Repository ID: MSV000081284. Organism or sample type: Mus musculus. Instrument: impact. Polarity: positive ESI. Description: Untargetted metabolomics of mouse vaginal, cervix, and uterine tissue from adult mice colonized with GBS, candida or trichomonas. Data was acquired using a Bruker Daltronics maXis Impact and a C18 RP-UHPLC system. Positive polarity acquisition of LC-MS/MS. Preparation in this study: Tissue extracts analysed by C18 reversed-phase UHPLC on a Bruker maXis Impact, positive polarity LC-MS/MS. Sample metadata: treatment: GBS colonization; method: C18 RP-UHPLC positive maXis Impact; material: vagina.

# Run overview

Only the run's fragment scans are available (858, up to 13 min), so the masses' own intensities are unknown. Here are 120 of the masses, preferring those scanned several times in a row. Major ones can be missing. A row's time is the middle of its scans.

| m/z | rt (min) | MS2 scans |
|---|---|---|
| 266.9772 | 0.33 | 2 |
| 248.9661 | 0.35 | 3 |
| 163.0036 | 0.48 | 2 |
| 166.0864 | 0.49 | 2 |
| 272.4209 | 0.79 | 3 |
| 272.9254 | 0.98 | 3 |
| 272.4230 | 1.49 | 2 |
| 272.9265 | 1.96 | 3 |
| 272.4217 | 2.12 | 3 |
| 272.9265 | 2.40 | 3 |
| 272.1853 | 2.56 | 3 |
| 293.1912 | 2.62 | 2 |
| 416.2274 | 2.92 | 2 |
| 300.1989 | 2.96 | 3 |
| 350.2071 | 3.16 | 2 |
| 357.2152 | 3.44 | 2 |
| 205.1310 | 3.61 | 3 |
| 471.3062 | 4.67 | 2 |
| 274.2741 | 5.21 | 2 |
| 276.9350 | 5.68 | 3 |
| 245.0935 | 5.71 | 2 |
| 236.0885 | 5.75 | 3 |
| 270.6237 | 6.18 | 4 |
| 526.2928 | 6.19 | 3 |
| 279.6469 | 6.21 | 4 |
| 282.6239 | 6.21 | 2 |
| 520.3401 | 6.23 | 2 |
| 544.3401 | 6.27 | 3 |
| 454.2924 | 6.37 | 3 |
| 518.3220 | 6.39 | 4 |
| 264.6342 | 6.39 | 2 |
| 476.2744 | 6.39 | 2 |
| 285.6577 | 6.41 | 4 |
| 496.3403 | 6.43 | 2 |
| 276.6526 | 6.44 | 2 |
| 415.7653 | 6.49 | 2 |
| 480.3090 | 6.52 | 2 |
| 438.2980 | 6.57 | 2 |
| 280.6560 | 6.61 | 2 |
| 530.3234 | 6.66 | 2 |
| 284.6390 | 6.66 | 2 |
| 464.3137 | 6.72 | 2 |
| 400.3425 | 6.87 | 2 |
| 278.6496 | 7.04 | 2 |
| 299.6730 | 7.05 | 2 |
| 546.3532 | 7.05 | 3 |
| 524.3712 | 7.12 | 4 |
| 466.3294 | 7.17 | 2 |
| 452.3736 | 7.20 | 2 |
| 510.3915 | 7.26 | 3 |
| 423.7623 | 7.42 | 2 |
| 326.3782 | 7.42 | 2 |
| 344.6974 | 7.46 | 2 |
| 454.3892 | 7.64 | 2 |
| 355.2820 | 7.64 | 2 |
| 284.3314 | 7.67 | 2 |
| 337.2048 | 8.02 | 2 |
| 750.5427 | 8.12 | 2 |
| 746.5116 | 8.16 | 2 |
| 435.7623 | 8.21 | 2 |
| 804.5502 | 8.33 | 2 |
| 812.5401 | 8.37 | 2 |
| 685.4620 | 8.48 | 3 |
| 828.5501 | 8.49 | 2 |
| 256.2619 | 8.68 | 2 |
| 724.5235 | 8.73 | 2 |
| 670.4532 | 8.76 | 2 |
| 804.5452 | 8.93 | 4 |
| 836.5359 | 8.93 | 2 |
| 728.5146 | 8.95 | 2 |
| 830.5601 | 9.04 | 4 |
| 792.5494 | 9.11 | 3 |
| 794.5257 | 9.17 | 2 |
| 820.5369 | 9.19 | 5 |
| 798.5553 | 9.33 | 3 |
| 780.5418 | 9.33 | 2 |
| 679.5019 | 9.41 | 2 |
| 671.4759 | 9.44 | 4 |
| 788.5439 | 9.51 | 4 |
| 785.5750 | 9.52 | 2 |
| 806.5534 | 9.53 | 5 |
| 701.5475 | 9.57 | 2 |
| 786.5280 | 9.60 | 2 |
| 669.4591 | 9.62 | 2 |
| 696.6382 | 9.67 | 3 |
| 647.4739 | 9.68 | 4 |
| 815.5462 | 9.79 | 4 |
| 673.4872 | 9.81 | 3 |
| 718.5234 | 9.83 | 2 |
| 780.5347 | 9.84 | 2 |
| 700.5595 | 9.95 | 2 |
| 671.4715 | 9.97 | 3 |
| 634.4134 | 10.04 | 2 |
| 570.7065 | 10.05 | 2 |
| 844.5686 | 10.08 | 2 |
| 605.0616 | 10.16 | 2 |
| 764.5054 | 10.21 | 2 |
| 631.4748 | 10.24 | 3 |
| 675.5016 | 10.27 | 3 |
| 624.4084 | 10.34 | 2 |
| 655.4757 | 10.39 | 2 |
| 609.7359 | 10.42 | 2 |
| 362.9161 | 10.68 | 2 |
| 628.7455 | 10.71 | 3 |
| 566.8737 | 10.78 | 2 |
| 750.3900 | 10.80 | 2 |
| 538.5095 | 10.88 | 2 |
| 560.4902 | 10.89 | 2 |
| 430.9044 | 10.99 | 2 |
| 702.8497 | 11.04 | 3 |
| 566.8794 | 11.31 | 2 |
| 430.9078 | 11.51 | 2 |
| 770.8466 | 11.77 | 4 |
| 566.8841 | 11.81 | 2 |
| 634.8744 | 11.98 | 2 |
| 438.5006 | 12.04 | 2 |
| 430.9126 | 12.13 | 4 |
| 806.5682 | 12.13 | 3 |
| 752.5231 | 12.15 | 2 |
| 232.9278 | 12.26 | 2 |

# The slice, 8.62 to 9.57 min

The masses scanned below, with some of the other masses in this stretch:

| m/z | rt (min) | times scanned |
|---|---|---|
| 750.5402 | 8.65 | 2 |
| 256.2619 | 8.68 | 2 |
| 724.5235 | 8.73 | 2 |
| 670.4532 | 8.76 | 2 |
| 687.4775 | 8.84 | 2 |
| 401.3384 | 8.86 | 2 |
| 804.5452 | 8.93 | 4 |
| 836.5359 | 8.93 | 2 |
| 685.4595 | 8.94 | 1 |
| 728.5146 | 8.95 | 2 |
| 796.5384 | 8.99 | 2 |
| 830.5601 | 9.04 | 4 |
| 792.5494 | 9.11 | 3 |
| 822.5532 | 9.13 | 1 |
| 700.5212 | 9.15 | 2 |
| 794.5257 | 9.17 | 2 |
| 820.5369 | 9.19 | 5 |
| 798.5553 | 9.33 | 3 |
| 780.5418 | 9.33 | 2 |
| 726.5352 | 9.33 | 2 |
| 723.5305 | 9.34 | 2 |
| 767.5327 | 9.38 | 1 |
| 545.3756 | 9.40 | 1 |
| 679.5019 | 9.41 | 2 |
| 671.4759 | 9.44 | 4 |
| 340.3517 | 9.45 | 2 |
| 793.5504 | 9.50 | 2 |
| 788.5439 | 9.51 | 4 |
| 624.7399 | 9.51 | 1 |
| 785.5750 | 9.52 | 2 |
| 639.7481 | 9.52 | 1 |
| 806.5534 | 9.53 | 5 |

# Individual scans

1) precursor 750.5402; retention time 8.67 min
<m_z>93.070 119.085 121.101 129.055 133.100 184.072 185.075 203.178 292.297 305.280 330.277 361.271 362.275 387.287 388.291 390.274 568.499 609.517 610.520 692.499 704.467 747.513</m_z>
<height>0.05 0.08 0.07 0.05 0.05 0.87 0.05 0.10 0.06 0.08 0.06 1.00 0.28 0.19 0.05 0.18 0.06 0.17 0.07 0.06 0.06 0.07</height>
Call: Ion formula probably C43H77NO7P+. This scan alone may not settle the call.

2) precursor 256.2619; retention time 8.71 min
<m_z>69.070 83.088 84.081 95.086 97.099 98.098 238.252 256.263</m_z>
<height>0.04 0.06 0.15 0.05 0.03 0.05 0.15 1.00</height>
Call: Mass differences fit H2O to 238.252.

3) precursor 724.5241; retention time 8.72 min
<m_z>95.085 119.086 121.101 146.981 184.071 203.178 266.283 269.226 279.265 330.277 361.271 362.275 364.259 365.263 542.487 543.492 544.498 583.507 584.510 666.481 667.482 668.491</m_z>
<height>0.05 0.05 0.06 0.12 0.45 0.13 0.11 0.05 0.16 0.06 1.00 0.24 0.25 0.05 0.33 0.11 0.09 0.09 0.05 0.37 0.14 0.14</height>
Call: Ion formula probably C39H76NNaO7P+. This ion alone may not settle the call.
Annotated peaks: m/z 95.085 C7H11+; m/z 119.086 C9H11+; m/z 121.101 C9H13+; m/z 269.226 C20H29+; m/z 279.265 C17H36NaO+; m/z 330.277 C20H37NNaO+; m/z 361.271 C21H38NaO3+; m/z 583.507 C37H68NaO3+ (C2H8NO4P lost)

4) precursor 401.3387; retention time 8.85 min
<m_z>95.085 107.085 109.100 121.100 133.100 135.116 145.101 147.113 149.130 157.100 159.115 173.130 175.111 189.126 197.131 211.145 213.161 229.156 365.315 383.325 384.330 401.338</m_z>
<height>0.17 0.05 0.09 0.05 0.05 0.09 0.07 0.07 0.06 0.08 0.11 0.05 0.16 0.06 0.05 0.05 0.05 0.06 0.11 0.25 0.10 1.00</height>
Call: No confident match or formula.

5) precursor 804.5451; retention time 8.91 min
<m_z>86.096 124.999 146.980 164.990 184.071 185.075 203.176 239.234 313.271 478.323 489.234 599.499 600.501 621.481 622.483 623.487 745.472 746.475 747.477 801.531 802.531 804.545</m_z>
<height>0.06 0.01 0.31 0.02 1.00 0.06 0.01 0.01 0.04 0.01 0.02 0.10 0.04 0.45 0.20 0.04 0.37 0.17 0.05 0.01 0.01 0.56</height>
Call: Mass differences fit C3H9N to 745.472.

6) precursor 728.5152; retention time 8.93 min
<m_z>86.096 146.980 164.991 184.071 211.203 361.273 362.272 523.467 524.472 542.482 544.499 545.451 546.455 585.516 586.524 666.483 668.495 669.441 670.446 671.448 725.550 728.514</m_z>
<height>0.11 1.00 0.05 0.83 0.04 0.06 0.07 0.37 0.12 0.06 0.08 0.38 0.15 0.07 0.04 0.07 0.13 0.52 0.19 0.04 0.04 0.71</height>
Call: Mass differences fit C3H9N to 669.441, C2H4O2 to 668.495.

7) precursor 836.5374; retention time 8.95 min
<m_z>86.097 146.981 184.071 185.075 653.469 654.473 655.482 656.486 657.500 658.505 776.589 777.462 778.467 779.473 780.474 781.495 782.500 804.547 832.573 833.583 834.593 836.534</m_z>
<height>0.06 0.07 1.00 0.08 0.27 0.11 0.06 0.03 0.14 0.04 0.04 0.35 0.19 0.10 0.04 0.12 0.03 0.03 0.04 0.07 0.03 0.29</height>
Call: Ion formula probably C44H80NNaO10P+. This ion alone may not settle the call.
Annotated peaks: m/z 86.097 C5H12N+; m/z 655.482 C39H69NaO4P+ (C5H11NO6 lost); m/z 836.534 C44H80NNaO10P+ (precursor)

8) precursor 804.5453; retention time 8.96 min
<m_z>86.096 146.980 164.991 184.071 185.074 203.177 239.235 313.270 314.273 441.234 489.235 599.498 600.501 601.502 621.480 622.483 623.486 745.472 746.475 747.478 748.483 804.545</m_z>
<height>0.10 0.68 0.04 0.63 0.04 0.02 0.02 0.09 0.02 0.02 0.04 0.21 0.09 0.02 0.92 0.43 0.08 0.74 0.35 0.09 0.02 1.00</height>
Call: Mass differences fit C3H9N to 745.472.

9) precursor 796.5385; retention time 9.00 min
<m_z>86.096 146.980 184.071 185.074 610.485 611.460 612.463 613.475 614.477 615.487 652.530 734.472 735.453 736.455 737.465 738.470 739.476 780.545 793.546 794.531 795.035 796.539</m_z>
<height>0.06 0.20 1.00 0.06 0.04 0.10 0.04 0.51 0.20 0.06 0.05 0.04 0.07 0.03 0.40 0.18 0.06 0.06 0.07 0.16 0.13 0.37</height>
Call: Mass differences fit C3H9N to 737.465.

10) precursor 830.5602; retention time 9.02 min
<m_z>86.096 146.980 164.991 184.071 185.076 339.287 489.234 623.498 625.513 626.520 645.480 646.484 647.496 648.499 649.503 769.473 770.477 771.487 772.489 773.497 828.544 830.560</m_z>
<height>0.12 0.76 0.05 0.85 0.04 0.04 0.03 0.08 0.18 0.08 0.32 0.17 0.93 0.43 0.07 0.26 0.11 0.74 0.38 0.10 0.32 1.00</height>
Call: Mass differences fit C3H9N to 771.487.

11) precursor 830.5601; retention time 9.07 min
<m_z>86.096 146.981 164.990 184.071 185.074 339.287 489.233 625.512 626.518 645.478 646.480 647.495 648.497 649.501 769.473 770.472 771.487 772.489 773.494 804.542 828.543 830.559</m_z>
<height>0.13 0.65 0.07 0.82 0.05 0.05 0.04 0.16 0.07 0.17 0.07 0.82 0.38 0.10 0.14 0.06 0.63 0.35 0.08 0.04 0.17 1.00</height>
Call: Mass differences fit C3H9N to 771.487.

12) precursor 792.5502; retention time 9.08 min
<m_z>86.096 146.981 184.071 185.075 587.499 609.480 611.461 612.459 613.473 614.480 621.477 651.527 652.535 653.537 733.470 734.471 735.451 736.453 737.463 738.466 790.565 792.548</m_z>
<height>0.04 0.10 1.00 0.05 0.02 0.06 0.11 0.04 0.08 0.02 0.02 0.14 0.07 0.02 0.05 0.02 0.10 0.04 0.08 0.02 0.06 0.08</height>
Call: Ion formula probably C45H79NO8P+. This scan alone may not settle the call.

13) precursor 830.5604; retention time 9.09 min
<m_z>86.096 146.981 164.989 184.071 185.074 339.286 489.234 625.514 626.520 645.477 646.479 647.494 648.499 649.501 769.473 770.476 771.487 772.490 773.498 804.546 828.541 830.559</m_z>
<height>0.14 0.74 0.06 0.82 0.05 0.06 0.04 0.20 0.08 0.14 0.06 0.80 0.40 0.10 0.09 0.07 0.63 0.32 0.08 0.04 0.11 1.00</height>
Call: Mass differences fit C3H9N to 771.487.

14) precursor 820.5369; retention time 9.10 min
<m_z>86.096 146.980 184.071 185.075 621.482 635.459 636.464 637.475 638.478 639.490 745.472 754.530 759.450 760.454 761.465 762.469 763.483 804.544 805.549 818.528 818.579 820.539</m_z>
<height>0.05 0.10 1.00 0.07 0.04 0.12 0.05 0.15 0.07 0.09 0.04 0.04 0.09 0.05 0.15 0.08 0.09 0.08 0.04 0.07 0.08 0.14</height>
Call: Mass differences fit C3H9N to 761.465.

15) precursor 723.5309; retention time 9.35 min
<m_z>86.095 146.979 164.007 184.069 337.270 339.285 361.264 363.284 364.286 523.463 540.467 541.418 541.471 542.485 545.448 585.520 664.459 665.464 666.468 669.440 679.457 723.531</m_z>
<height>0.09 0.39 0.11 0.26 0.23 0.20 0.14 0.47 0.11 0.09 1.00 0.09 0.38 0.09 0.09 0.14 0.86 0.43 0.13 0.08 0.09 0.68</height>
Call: Mass differences fit C3H9N to 664.459.

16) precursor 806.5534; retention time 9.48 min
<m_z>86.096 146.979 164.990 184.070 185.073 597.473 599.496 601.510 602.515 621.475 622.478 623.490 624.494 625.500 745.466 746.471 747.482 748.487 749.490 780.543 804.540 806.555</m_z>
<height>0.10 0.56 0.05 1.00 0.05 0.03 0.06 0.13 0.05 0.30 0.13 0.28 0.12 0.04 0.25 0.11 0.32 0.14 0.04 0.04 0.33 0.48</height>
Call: Ion formula probably C42H81NO11P+. This ion alone may not settle the call.

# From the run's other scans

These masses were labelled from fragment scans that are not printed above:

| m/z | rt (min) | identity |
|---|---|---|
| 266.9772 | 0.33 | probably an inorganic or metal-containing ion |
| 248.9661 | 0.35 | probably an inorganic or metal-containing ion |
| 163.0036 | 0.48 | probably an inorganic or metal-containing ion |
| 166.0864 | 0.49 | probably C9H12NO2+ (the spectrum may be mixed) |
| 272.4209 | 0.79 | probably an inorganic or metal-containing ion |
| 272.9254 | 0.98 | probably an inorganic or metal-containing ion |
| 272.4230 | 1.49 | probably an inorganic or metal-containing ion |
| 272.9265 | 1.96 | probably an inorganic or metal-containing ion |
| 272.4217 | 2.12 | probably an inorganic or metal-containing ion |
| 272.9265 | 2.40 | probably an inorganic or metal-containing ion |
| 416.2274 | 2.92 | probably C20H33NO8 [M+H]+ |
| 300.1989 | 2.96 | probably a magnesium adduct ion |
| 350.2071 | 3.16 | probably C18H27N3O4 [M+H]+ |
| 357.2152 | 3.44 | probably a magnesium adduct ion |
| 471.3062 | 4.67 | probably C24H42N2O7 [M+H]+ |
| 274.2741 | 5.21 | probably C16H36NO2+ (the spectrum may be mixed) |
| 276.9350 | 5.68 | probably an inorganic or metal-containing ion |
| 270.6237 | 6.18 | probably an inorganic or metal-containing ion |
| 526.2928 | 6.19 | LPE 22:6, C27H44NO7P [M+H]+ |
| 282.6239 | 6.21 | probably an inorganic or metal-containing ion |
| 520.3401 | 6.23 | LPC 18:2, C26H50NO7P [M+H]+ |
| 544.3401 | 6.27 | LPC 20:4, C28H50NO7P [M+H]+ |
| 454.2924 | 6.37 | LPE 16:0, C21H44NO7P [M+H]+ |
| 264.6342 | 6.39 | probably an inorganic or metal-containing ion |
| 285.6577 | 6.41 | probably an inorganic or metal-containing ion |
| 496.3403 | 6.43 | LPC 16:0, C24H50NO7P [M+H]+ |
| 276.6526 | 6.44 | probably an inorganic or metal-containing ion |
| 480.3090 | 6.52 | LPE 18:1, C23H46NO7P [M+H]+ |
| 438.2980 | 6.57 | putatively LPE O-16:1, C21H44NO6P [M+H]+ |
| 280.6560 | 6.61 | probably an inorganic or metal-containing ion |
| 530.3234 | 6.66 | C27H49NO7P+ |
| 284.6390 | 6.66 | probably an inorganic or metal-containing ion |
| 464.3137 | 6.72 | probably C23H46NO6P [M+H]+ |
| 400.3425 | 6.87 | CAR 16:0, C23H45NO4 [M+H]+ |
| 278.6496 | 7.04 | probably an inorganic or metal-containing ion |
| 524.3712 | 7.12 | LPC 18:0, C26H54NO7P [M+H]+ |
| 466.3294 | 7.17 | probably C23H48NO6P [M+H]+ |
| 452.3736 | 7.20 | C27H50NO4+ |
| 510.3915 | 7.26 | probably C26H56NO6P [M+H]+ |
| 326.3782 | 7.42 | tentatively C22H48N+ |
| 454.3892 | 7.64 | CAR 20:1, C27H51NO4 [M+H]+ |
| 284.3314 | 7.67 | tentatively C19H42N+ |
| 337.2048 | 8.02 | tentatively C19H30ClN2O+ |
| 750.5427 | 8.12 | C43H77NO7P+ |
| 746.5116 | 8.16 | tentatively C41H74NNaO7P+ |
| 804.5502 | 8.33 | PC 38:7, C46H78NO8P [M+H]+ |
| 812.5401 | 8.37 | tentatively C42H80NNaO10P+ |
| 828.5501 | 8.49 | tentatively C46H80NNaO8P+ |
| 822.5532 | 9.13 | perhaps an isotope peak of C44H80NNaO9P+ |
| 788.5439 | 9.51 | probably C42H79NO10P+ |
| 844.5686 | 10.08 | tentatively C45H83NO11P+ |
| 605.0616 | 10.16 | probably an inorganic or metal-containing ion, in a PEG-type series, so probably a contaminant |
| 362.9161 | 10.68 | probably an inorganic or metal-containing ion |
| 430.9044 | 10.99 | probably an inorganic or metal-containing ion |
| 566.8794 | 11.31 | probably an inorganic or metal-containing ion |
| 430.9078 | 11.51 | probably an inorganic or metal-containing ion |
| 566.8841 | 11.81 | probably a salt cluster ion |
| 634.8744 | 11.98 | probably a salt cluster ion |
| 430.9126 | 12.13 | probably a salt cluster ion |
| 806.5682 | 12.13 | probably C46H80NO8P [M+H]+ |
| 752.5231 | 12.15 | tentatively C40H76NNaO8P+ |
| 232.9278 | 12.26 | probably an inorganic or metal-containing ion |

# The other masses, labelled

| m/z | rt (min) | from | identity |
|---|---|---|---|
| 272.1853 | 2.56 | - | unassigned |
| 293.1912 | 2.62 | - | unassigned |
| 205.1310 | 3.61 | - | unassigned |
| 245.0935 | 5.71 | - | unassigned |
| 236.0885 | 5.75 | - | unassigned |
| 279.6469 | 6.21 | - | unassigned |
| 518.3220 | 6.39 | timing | probably [M+Na]+ of the molecule that gives 496.3403 (LPC 16:0) |
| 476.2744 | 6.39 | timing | probably [M+Na]+ of the molecule that gives 454.2924 (LPE 16:0) |
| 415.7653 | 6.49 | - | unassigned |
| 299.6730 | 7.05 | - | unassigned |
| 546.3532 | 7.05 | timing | probably [M+Na]+ of the molecule that gives 524.3712 (LPC 18:0) |
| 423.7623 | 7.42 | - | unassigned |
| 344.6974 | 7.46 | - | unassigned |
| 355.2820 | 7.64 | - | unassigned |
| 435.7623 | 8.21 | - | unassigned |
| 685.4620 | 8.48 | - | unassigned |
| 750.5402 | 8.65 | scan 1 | tentatively C43H77NO7P+ |
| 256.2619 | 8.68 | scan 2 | unassigned |
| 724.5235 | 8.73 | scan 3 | tentatively C39H76NNaO7P+ |
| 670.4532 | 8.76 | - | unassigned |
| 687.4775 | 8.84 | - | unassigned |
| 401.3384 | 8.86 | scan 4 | unassigned |
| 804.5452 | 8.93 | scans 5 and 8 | unassigned |
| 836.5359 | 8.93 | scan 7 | tentatively C44H80NNaO10P+ |
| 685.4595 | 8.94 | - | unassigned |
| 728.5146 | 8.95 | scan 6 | unassigned |
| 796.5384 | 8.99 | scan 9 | unassigned |
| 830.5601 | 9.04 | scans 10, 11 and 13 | unassigned |
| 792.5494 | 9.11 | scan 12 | tentatively C45H79NO8P+ |
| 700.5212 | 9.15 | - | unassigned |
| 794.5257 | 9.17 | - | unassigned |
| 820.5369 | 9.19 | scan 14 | unassigned |
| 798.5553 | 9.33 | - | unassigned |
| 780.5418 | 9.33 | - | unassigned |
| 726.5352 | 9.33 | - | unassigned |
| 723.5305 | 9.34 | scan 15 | unassigned |
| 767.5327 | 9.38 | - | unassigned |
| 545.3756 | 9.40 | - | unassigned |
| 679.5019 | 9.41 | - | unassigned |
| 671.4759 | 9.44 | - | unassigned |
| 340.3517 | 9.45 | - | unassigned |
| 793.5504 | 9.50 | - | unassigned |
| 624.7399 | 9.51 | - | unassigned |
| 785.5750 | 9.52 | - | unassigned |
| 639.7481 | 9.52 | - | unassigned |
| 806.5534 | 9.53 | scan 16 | tentatively C42H81NO11P+ |
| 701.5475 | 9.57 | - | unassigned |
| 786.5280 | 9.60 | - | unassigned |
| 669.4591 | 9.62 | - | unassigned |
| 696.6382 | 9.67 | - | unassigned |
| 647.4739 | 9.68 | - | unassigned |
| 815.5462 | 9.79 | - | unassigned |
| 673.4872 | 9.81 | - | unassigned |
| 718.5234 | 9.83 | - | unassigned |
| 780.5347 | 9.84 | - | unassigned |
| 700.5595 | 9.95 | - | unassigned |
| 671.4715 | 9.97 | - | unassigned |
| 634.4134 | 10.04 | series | probably a PEG-type polymer or detergent, in a series with steps of C2H4O |
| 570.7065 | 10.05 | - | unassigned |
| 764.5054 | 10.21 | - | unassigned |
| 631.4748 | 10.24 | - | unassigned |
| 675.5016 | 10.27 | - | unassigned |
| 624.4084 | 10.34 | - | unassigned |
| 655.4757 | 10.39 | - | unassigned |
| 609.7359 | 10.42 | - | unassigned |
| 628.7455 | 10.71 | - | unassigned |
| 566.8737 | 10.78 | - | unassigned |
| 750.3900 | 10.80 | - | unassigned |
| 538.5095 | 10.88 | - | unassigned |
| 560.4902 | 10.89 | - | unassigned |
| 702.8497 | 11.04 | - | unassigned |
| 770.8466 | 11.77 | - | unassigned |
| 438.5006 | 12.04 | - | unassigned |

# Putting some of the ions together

- At 6.37 min, 2 masses probably come from one molecule, LPE 16:0 (C21H44NO7P): 454.2924 [M+H]+ and 476.2744 [M+Na]+.
- At 6.43 min, 2 masses probably come from one molecule, LPC 16:0 (C24H50NO7P): 496.3403 [M+H]+ and 518.3220 [M+Na]+.
- At 7.12 min, 2 masses probably come from one molecule, LPC 18:0 (C26H54NO7P): 524.3712 [M+H]+ and 546.3532 [M+Na]+.